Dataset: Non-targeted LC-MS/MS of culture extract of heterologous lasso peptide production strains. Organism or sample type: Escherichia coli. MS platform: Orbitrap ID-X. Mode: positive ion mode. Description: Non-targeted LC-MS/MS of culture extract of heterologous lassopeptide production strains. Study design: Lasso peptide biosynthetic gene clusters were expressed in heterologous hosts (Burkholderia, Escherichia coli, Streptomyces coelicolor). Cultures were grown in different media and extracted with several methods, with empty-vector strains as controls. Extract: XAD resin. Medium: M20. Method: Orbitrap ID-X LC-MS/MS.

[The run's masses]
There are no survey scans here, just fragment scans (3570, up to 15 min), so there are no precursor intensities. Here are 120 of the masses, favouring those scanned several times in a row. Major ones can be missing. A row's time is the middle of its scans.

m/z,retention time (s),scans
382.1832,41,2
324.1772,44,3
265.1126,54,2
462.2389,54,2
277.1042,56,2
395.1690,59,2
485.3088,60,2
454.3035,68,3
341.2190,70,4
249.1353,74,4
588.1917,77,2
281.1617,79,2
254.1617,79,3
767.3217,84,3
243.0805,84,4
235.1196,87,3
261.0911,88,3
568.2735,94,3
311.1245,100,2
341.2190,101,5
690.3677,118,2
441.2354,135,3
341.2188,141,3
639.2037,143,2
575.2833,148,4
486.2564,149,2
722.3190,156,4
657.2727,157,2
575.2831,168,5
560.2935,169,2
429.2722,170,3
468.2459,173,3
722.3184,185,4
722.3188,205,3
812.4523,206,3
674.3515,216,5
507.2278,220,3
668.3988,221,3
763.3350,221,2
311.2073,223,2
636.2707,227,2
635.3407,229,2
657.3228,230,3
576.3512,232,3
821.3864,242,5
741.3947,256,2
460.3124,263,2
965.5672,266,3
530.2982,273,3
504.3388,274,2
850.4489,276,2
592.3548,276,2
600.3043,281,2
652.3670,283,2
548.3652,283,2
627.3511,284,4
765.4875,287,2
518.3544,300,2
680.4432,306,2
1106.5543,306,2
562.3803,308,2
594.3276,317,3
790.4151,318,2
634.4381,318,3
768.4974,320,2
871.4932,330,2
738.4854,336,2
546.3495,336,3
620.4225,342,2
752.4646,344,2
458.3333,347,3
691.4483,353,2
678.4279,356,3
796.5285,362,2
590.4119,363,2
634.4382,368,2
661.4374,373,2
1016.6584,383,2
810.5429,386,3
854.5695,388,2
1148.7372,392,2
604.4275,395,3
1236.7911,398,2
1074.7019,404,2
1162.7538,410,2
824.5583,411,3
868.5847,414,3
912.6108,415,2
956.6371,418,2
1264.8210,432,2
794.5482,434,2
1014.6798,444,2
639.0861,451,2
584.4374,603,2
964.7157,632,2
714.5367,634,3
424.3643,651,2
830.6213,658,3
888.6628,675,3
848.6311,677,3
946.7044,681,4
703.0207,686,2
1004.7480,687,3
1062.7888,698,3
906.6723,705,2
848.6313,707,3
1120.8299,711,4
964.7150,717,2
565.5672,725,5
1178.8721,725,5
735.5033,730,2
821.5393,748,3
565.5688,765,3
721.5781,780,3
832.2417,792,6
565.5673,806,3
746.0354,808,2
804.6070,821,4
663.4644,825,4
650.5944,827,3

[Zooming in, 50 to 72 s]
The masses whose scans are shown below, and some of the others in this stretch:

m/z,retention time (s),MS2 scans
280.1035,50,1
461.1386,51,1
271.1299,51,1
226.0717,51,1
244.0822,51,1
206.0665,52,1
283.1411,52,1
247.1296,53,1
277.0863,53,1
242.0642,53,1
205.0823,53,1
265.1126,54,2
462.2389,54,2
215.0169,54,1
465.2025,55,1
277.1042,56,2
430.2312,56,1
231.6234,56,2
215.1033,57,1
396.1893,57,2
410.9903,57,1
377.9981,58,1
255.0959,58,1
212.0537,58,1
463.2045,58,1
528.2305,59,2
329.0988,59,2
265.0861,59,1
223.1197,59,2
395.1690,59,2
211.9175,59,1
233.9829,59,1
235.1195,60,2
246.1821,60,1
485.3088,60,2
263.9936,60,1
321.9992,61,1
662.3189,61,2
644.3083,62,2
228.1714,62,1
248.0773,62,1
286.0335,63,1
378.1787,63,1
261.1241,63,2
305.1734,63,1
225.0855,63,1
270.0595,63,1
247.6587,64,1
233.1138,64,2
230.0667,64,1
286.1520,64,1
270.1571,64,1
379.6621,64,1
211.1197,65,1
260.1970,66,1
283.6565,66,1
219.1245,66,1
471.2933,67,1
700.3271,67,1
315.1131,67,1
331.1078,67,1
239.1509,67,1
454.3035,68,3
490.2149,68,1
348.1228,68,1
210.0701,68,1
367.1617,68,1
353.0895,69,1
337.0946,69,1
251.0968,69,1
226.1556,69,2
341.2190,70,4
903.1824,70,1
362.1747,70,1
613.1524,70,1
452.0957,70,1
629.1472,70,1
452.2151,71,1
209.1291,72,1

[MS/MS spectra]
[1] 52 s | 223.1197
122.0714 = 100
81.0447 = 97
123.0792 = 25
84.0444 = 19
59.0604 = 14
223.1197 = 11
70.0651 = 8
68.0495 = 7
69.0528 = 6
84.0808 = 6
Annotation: Ion C10H15N4O2+, likely [M+H]+ of C10H14N4O2; structure open. Confidence 0.71.
Assigned peaks:
223.1197 = C10H15N4O2+ (precursor)
123.0792 = C6H9N3+•
122.0714 = C6H8N3+
84.0808 = C5H10N+
84.0444 = C4H6NO+
81.0447 = C4H5N2+
70.0651 = C4H8N+
68.0495 = C4H6N+
59.0604 = C2H7N2+

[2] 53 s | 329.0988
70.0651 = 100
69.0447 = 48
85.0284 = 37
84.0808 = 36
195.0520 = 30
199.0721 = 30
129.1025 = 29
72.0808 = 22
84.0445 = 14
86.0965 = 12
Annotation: Candidate ion formulas, none certain: C13H17N2O8+ 0.80. Top candidate: [M+H]+ of C13H16N2O8. If C13H17N2O8+: peaks explained: 199.0721 C8H11N2O4+, 129.1025 C6H13N2O+, 86.0965 C5H12N+, 85.0284 C4H5O2+, 84.0808 C5H10N+, 84.0445 C4H6NO+, 72.0808 C4H10N+, 70.0651 C4H8N+, 69.0447 C3H5N2+. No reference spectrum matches.

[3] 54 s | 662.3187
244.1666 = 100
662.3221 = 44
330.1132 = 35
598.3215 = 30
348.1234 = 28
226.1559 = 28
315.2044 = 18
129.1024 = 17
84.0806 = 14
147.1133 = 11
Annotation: Ion C27H48N7O10S+, likely [M+H]+ of C27H47N7O10S; structure open. Confidence 0.93.
Possible structures for C27H47N7O10S [M+H]+ (probability):
CC(NC(=O)C(N)CCC(=O)O)C(=O)NC(CCS(C)=O)C(=O)NC(C)C(=O)N1CCCC1C(=O)NC(CCCCN)C(=O)O (in silico) 17%
other 83%
Assigned peaks:
662.3221 = C27H48N7O10S+ (precursor)
244.1666 = C11H22N3O3+
226.1559 = C11H20N3O2+
147.1133 = C6H15N2O2+
129.1024 = C6H13N2O+
84.0806 = C5H10N+

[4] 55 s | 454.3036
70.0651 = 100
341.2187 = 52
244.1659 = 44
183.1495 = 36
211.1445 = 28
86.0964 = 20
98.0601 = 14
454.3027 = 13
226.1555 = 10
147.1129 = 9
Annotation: Ion C22H40N5O5+, likely [M+H]+ of C22H39N5O5; structure open. Confidence 0.99.
Possible structures for C22H39N5O5 [M+H]+ (probability):
CCC(C)C(N)C(=O)N1CCCC1C(=O)N1CCCC1C(=O)NC(CCCCN)C(=O)O (in silico) 20%
other 80%
Assigned peaks:
454.3027 = C22H40N5O5+ (precursor)
341.2187 = C16H29N4O4+
244.1659 = C11H22N3O3+
226.1555 = C11H20N3O2+
211.1445 = C11H19N2O2+
183.1495 = C10H19N2O+
147.1129 = C6H15N2O2+
98.0601 = C5H8NO+
86.0964 = C5H12N+
70.0651 = C4H8N+

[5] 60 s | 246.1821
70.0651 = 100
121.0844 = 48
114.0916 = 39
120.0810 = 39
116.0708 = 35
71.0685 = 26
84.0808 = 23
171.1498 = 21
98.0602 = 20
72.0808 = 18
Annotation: Best ion formula, uncertain: C11H24N3O3+. This ion alone may not settle the call. Confidence 0.84.
Assigned peaks:
171.1498 = C9H19N2O+
120.0810 = C8H10N+
116.0708 = C5H10NO2+
114.0916 = C6H12NO+
98.0602 = C5H8NO+
84.0808 = C5H10N+
72.0808 = C4H10N+
70.0651 = C4H8N+

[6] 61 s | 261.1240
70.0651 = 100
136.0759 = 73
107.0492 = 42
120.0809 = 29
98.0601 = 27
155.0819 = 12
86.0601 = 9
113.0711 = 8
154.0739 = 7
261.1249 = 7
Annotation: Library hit: cyclo(tyrosyl-prolyl); C14H16N2O3; [M+H]+; c1(CC2N=C(O)C3CCCN3C2=O)ccc(O)cc1. No standard was run, so an isomer is possible.
Assigned peaks:
261.1249 = C14H17N2O3+ (precursor)
155.0819 = C7H11N2O2+
136.0759 = C8H10NO+ tyrosine immonium
113.0711 = C5H9N2O+
107.0492 = C7H7O+ hydroxybenzyl
98.0601 = C5H8NO+
70.0651 = C4H8N+ pyrrolinium (proline/pyrrolidine immonium)

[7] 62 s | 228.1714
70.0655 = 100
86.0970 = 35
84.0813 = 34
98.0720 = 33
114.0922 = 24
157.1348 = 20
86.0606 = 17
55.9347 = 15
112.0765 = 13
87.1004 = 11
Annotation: Ion C11H22N3O2+, likely [M+H]+ of C11H21N3O2; structure open. This scan alone may not settle the call. Confidence 0.71.
Assigned peaks:
114.0922 = C6H12NO+
112.0765 = C6H10NO+
98.0720 = C4H8N3+
86.0970 = C5H12N+
86.0606 = C4H8NO+
84.0813 = C5H10N+
70.0655 = C4H8N+

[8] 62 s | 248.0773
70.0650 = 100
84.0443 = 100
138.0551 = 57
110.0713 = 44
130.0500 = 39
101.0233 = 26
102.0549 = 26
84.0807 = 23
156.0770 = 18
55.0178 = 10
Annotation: Tentatively N(2)-Succinylglutamate, O=C(O)CCC(=O)NC(CCC(=O)O)C(=O)O or a related isomer (C9H13NO7, [M+H]+). Confidence 0.50.
Possible structures for C9H13NO7 [M+H]+ (probability):
N(2)-Succinylglutamate, O=C(O)CCC(=O)NC(CCC(=O)O)C(=O)O 37%
other 63%
Assigned peaks:
138.0551 = C7H8NO2+
130.0500 = C5H8NO3+
102.0549 = C4H8NO2+
101.0233 = C4H5O3+
84.0807 = C5H10N+
84.0443 = C4H6NO+
70.0650 = C4H8N+
55.0178 = C3H3O+

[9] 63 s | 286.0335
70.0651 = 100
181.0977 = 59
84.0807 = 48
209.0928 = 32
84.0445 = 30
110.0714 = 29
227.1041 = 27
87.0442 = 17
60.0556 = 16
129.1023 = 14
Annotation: Elutes with scan 8, and the two masses fit one molecule, C9H13NO7, as [M+H]+ there and [M+K]+ here. That would make the ion C9H13KNO7+.
Assigned peaks:
87.0442 = C4H7O2+
84.0807 = C5H10N+
84.0445 = C4H6NO+
70.0651 = C4H8N+

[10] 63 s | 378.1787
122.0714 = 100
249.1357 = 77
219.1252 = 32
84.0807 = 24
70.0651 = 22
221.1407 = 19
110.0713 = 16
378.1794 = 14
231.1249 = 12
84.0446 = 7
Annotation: Mass differences fit C5H7NO3 to 249.1357. By mass alone: 122.0714 C6H8N3+, 110.0713 C5H8N3+, 84.0807 C5H10N+, 84.0446 C4H6NO+, 70.0651 C4H8N+. No confident formula. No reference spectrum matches.

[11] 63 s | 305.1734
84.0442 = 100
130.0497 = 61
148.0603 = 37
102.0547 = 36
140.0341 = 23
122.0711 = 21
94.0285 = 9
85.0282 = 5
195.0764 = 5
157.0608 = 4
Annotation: By mass alone: 122.0711 C6H8N3+, 102.0547 C4H8NO2+, 94.0285 C5H4NO+, 84.0442 C4H6NO+. No confident formula. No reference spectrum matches.

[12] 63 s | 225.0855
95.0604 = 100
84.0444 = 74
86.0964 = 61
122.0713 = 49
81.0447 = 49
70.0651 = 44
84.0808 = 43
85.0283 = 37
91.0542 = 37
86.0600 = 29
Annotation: Best ion formula, uncertain: C10H13N2O4+. Confidence 0.83.
Assigned peaks:
95.0604 = C5H7N2+
91.0542 = C7H7+
86.0600 = C4H8NO+
85.0283 = C4H5O2+
84.0808 = C5H10N+
84.0444 = C4H6NO+
81.0447 = C4H5N2+
70.0651 = C4H8N+

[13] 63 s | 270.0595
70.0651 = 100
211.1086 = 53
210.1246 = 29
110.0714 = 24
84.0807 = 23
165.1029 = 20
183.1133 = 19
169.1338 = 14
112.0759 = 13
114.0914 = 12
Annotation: Elutes with scan 8, and the two masses fit one molecule, C9H13NO7, as [M+H]+ there and [M+Na]+ here. Going by this scan only: By mass alone: 114.0914 C6H12NO+, 112.0759 C6H10NO+, 84.0807 C5H10N+, 70.0651 C4H8N+. No confident formula. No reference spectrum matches.

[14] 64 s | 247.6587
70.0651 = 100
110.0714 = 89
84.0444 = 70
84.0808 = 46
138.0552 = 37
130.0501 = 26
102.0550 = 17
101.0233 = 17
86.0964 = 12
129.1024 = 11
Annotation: No confident formula. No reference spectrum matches.

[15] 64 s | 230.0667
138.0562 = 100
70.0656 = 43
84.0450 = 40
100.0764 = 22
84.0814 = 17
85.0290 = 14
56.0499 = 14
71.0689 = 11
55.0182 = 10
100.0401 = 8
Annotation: Appears at about the same time as scan 8, and the two masses fit one molecule, C9H13NO7, as [M+H]+ there and [M+H-H2O]+ here. So this ion is probably C9H12NO6+.
Assigned peaks:
100.0764 = C5H10NO+
100.0401 = C4H6NO2+
85.0290 = C4H5O2+
84.0814 = C5H10N+
84.0450 = C4H6NO+
70.0656 = C4H8N+
56.0499 = C3H6N+
55.0182 = C3H3O+

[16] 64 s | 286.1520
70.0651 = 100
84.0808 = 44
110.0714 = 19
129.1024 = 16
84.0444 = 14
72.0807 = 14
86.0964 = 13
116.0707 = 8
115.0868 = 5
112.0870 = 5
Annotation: Ion C11H20N5O4+, likely [M+H]+ of C11H19N5O4; structure open. This scan alone may not settle the call. Confidence 0.74.
Possible structures for C11H19N5O4 [M+H]+ (probability):
NC(N)=NCCCC(NC(=O)C1CCC(=O)N1)C(=O)O 12%
other 88%
Assigned peaks:
129.1024 = C6H13N2O+
116.0707 = C5H10NO2+
115.0868 = C5H11N2O+
112.0870 = C5H10N3+
110.0714 = C5H8N3+
86.0964 = C5H12N+
84.0808 = C5H10N+
84.0444 = C4H6NO+
72.0807 = C4H10N+
70.0651 = C4H8N+

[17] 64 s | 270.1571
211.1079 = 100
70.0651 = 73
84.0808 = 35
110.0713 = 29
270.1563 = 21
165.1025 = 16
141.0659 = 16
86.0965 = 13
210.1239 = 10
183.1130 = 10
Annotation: Candidate ion formulas, none certain: C11H20N5O3+ 0.74. Top candidate: [M+H]+ of C11H19N5O3. If C11H20N5O3+: peaks explained: 211.1079 C10H15N2O3+, 210.1239 C10H16N3O2+, 183.1130 C9H15N2O2+, 165.1025 C9H13N2O+, 141.0659 C6H9N2O2+, 110.0713 C5H8N3+, 86.0965 C5H12N+, 84.0808 C5H10N+, 70.0651 C4H8N+. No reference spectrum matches.

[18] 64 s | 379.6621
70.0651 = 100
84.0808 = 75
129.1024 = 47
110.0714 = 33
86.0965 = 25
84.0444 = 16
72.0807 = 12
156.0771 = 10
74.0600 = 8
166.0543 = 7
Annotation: By mass alone: 156.0771 C6H10N3O2+, 129.1024 C6H13N2O+, 110.0714 C5H8N3+, 86.0965 C5H12N+, 84.0808 C5H10N+, 84.0444 C4H6NO+, 74.0600 C3H8NO+, 72.0807 C4H10N+, 70.0651 C4H8N+. No confident formula. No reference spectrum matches.

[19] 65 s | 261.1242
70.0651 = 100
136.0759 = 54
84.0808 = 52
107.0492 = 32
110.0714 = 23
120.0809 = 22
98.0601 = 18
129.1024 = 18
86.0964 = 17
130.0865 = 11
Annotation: cyclo(tyrosyl-prolyl), O=C1NC(Cc2ccc(O)cc2)C(=O)N2CCCC12 or a close isomer (C14H16N2O3, [M+H]+). Confidence 0.93.
Possible structures for C14H16N2O3 [M+H]+ (probability):
cyclo(tyrosyl-prolyl), O=C1NC(Cc2ccc(O)cc2)C(=O)N2CCCC12 45%
other 55%
Assigned peaks:
136.0759 = C8H10NO+
130.0865 = C6H12NO2+
129.1024 = C6H13N2O+
120.0809 = C8H10N+
107.0492 = C7H7O+
98.0601 = C5H8NO+
86.0964 = C5H12N+
84.0808 = C5H10N+
70.0651 = C4H8N+

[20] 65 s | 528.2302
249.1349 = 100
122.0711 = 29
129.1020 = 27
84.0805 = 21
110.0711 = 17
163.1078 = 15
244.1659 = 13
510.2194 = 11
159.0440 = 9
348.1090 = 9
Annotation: Mass differences fit H2O to 510.2194. By mass alone: 163.1078 C6H15N2O3+, 129.1020 C6H13N2O+, 122.0711 C6H8N3+, 110.0711 C5H8N3+, 84.0805 C5H10N+. Candidate ion formulas, none certain: C22H34N5O10+ 0.08. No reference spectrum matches.

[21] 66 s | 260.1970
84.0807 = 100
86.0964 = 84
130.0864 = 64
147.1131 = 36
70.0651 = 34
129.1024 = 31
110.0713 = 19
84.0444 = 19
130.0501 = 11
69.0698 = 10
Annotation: Ion C12H26N3O3+, likely [M+H]+ of C12H25N3O3; structure open. Confidence 0.94.
Possible structures for C12H25N3O3 [M+H]+ (probability):
isoleucyl-lysine, CCC(C)C(N)C(=O)NC(CCCCN)C(=O)O 20%
leucyllysine, CC(C)CC(N)C(=O)NC(CCCCN)C(=O)O 12%
other 68%
Assigned peaks:
147.1131 = C6H15N2O2+
130.0864 = C6H12NO2+
130.0501 = C5H8NO3+
129.1024 = C6H13N2O+
110.0713 = C5H8N3+
86.0964 = C5H12N+
84.0807 = C5H10N+
84.0444 = C4H6NO+
70.0651 = C4H8N+
69.0698 = C5H9+

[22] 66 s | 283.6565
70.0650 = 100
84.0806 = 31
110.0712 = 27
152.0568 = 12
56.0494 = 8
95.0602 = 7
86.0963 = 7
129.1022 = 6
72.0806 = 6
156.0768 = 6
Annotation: By mass alone: 72.0806 C4H10N+, 70.0650 C4H8N+, 56.0494 C3H6N+. No confident formula. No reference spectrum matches.

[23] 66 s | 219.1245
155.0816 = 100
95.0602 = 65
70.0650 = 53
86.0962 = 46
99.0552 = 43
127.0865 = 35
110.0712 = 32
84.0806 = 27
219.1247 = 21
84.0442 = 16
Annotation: Best ion formula, uncertain: C11H15N4O+. This scan alone may not settle the call. Confidence 0.74.
Assigned peaks:
219.1247 = C11H15N4O+ (precursor)
127.0865 = C6H11N2O+
110.0712 = C5H8N3+
99.0552 = C4H7N2O+
95.0602 = C5H7N2+
86.0962 = C5H12N+
84.0806 = C5H10N+
84.0442 = C4H6NO+
70.0650 = C4H8N+

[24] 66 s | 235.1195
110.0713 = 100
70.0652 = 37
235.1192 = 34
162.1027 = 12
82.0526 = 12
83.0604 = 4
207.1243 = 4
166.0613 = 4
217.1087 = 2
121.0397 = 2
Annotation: [M+H]+, C11H14N4O2, O=C1NC(Cc2cnc[nH]2)C(=O)N2CCCC12, Cyclo(his-pro) [level 2].
Assigned peaks:
235.1192 = C11H15N4O2+ (precursor)
217.1087 = C11H13N4O+
207.1243 = C10H15N4O+
166.0613 = C7H8N3O2+
162.1027 = C9H12N3+
121.0397 = C6H5N2O+
110.0713 = C5H8N3+
83.0604 = C4H7N2+
70.0652 = C4H8N+

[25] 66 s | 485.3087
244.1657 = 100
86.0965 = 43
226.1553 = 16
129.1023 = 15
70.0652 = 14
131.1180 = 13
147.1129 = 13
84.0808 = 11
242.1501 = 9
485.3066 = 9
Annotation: Ion C22H41N6O6+, likely [M+H]+ of C22H40N6O6; structure open. Confidence 0.97.
Possible structures for C22H40N6O6 [M+H]+ (probability):
CCC(C)C(N)C(=O)NC(CCC(N)=O)C(=O)N1CCCC1C(=O)NC(CCCCN)C(=O)O (in silico) 17%
CC(C)CC(N)C(=O)NC(CCC(N)=O)C(=O)N1CCCC1C(=O)NC(CCCCN)C(=O)O (in silico) 3%
other 80%
Assigned peaks:
485.3066 = C22H41N6O6+ (precursor)
244.1657 = C11H22N3O3+
242.1501 = C11H20N3O3+
226.1553 = C11H20N3O2+
147.1129 = C6H15N2O2+
131.1180 = C6H15N2O+
129.1023 = C6H13N2O+
86.0965 = C5H12N+
84.0808 = C5H10N+
70.0652 = C4H8N+

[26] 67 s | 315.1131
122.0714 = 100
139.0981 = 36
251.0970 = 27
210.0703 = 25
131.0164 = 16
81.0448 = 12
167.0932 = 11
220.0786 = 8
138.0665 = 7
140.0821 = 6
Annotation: Best ion formula, uncertain: C12H19N4O4S+. Confidence 0.64.
Possible structures for C12H18N4O4S [M+H]+ (probability):
CC(=C(CCO)S(=O)O)N(C=O)Cc1cnc(C)nc1N 12%
other 88%
Assigned peaks:
251.0970 = C11H15N4OS+
210.0703 = C9H12N3OS+
167.0932 = C7H11N4O+
140.0821 = C6H10N3O+
139.0981 = C6H11N4+
138.0665 = C6H8N3O+
131.0164 = C5H7O2S+
122.0714 = C6H8N3+
81.0448 = C4H5N2+

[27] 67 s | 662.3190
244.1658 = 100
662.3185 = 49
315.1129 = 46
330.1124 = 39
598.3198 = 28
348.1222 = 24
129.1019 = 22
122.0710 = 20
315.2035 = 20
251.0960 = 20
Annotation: Ion C27H48N7O10S+, likely [M+H]+ of C27H47N7O10S; structure open. Confidence 0.90.
Possible structures for C27H47N7O10S [M+H]+ (probability):
CC(NC(=O)C(N)CCC(=O)O)C(=O)NC(CCS(C)=O)C(=O)NC(C)C(=O)N1CCCC1C(=O)NC(CCCCN)C(=O)O (in silico) 17%
other 83%
Assigned peaks:
662.3185 = C27H48N7O10S+ (precursor)
598.3198 = C26H44N7O9+
315.2035 = C14H27N4O4+
251.0960 = C11H15N4OS+
244.1658 = C11H22N3O3+
129.1019 = C6H13N2O+
122.0710 = C6H8N3+

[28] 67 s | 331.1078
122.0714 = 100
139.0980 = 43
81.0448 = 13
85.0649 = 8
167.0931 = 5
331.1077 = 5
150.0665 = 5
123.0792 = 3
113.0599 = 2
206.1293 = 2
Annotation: Ion C12H19N4O5S+, likely [M+H]+ of C12H18N4O5S; structure open. Confidence 0.95.
Possible structures for C12H18N4O5S [M+H]+ (probability):
CC(=C(CCO)S(=O)(=O)O)N(C=O)Cc1cnc(C)nc1N 34%
other 66%
Assigned peaks:
331.1077 = C12H19N4O5S+ (precursor)
167.0931 = C7H11N4O+
150.0665 = C7H8N3O+
139.0980 = C6H11N4+
122.0714 = C6H8N3+
85.0649 = C5H9O+
81.0448 = C4H5N2+

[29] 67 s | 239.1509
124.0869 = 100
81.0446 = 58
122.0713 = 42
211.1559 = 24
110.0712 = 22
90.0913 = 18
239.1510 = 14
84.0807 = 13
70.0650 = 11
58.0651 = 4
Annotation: The ion is C11H19N4O2+. Confidence 0.97.
Assigned peaks:
239.1510 = C11H19N4O2+ (precursor)
211.1559 = C10H19N4O+
124.0869 = C6H10N3+
122.0713 = C6H8N3+
110.0712 = C5H8N3+
90.0913 = C4H12NO+
84.0807 = C5H10N+
81.0446 = C4H5N2+
70.0650 = C4H8N+
58.0651 = C3H8N+

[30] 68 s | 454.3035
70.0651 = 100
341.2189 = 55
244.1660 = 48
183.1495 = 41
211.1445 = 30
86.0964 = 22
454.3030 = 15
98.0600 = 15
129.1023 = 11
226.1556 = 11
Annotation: Ion C22H40N5O5+, likely [M+H]+ of C22H39N5O5; structure open. Confidence 0.99. Likely class: Polypeptides.
Possible structures for C22H39N5O5 [M+H]+ (probability):
CCC(C)C(N)C(=O)N1CCCC1C(=O)N1CCCC1C(=O)NC(CCCCN)C(=O)O (in silico) 20%
other 80%
Assigned peaks:
454.3030 = C22H40N5O5+ (precursor)
341.2189 = C16H29N4O4+
244.1660 = C11H22N3O3+
226.1556 = C11H20N3O2+
211.1445 = C11H19N2O2+
183.1495 = C10H19N2O+
129.1023 = C6H13N2O+
98.0600 = C5H8NO+
86.0964 = C5H12N+
70.0651 = C4H8N+

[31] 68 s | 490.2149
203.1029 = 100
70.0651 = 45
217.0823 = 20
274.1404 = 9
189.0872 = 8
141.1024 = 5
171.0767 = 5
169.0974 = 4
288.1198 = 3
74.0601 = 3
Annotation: Ion C19H32N5O10+, likely [M+H]+ of C19H31N5O10; structure open. Confidence 1.00. Likely class: Polypeptides.
Assigned peaks:
274.1404 = C11H20N3O5+
217.0823 = C8H13N2O5+
203.1029 = C8H15N2O4+
189.0872 = C7H13N2O4+
171.0767 = C7H11N2O3+
141.1024 = C7H13N2O+
70.0651 = C4H8N+

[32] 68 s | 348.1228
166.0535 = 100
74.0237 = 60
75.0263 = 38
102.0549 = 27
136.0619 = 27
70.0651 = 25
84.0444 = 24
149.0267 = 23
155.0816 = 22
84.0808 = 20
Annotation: Best ion formula, uncertain: C13H22N3O6S+. Confidence 0.87.
Assigned peaks:
166.0535 = C5H12NO3S+
155.0816 = C7H11N2O2+
149.0267 = C5H9O3S+
102.0549 = C4H8NO2+
84.0808 = C5H10N+
84.0444 = C4H6NO+
75.0263 = C3H7S+
74.0237 = C2H4NO2+
70.0651 = C4H8N+

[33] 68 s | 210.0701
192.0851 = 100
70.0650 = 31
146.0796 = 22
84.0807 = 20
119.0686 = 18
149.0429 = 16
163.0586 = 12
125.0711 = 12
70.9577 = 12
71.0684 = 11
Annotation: By mass alone: 125.0711 C6H9N2O+, 84.0807 C5H10N+, 70.0650 C4H8N+. No confident formula. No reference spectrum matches.

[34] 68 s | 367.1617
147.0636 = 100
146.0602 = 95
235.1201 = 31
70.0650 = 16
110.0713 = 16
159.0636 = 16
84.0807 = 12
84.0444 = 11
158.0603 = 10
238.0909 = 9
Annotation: Mass differences fit C5H8O4 to 235.1201. By mass alone: 110.0713 C5H8N3+, 84.0807 C5H10N+, 84.0444 C4H6NO+, 70.0650 C4H8N+. Candidate ion formulas, none certain: C16H23N4O6+ 0.29. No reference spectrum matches.

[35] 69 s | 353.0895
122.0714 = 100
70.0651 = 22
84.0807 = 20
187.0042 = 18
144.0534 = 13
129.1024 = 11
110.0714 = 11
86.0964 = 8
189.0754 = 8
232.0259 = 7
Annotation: Elutes with scan 28, and together they fit one molecule, C12H18N4O5S, as [M+H]+ there and [M+Na]+ here. The ion is then C12H18N4NaO5S+.
Assigned peaks:
232.0259 = C6H11NNaO5S+
144.0534 = C6H7N3Na+
129.1024 = C6H13N2O+
122.0714 = C6H8N3+
110.0714 = C5H8N3+
86.0964 = C5H12N+
84.0807 = C5H10N+
70.0651 = C4H8N+

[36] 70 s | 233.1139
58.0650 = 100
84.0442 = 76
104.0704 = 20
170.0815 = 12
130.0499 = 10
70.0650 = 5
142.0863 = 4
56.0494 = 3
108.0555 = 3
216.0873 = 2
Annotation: Likely gamma-Glutamyl-2-aminobutyric acid, CCC(NC(=O)CCC(N)C(=O)O)C(=O)O (C9H16N2O5, [M+H]+). Confidence 0.83.
Possible structures for C9H16N2O5 [M+H]+ (probability):
gamma-Glutamyl-2-aminobutyric acid, CCC(NC(=O)CCC(N)C(=O)O)C(=O)O 83%
other 17%
Assigned peaks:
170.0815 = C8H12NO3+
142.0863 = C7H12NO2+
130.0499 = C5H8NO3+
104.0704 = C4H10NO2+
84.0442 = C4H6NO+
70.0650 = C4H8N+
58.0650 = C3H8N+

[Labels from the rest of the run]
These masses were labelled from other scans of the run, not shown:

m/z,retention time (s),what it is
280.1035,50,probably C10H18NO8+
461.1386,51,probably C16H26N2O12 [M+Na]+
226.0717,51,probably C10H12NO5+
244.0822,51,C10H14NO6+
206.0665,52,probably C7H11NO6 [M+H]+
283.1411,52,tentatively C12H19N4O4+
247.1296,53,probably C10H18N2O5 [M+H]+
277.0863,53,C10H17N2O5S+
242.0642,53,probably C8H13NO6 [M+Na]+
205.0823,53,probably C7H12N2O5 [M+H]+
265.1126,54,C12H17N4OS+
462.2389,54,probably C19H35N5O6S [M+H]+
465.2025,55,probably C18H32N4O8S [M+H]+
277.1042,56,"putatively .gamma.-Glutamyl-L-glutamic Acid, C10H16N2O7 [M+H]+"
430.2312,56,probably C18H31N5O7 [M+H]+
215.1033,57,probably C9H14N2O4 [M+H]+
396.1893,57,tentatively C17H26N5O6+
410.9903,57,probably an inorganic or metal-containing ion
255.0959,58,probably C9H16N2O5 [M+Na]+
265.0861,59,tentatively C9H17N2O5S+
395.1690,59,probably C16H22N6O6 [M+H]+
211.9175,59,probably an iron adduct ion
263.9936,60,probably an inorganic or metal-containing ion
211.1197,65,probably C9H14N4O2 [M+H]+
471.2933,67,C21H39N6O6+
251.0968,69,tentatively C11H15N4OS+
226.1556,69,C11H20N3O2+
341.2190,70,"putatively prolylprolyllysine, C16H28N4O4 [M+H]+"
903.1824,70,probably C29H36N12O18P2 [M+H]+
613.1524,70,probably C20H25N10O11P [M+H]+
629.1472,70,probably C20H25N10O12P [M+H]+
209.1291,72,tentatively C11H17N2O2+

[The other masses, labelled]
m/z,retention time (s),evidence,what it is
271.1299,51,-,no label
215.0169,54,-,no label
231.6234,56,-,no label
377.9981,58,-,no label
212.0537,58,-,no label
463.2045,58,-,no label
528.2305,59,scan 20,no label
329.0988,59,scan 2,no label
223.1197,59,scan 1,probably C10H14N4O2 [M+H]+
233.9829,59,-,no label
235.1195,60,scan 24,"putatively Cyclo(his-pro), C11H14N4O2 [M+H]+"
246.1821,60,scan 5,tentatively C11H24N3O3+
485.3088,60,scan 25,probably C22H40N6O6 [M+H]+
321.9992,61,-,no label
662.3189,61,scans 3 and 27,probably C27H47N7O10S [M+H]+
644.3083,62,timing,probably [M+H-H2O]+ of the molecule that gives 662.3189 (C27H47N7O10S)
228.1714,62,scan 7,probably C11H21N3O2 [M+H]+
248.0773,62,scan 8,"tentatively N(2)-Succinylglutamate or an isomer, C9H13NO7 [M+H]+"
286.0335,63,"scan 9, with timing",probably [M+K]+ of the molecule that gives 248.0773 (tentatively N(2)-Succinylglutamate or an isomer)
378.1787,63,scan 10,no label
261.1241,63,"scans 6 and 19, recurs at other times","putatively cyclo(tyrosyl-prolyl), C14H16N2O3 [M+H]+ (perhaps background, or a peak's tail)"
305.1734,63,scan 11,no label
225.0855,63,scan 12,tentatively C10H13N2O4+
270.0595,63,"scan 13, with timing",probably [M+Na]+ of the molecule that gives 248.0773 (tentatively N(2)-Succinylglutamate or an isomer)
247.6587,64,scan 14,no label
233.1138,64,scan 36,"likely gamma-Glutamyl-2-aminobutyric acid, C9H16N2O5 [M+H]+"
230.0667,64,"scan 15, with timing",probably [M+H-H2O]+ of the molecule that gives 248.0773 (tentatively N(2)-Succinylglutamate or an isomer)
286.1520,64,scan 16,probably C11H19N5O4 [M+H]+
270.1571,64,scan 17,no label
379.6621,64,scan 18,no label
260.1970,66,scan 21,probably C12H25N3O3 [M+H]+
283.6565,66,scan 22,no label
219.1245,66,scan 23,tentatively C11H15N4O+
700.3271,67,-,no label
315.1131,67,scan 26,tentatively C12H19N4O4S+
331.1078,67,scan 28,probably C12H18N4O5S [M+H]+
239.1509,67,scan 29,C11H19N4O2+
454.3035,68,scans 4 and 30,probably C22H39N5O5 [M+H]+
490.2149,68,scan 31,probably C19H31N5O10 [M+H]+
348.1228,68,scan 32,tentatively C13H22N3O6S+
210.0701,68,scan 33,no label
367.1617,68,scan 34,no label
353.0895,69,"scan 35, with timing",probably [M+Na]+ of the molecule that gives 331.1078 (C12H18N4O5S)
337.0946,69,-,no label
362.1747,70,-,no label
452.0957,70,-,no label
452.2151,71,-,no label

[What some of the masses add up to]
- At 61 s, 2 masses probably come from one molecule, C27H47N7O10S: 662.3189 [M+H]+ and 644.3083 [M+H-H2O]+.
- At 62 s, 4 masses probably come from one molecule, tentatively N(2)-Succinylglutamate or an isomer (C9H13NO7): 248.0773 [M+H]+, 270.0595 [M+Na]+, 286.0335 [M+K]+ and 230.0667 [M+H-H2O]+.
- At 67 s, 2 masses probably come from one molecule, C12H18N4O5S: 331.1078 [M+H]+ and 353.0895 [M+Na]+.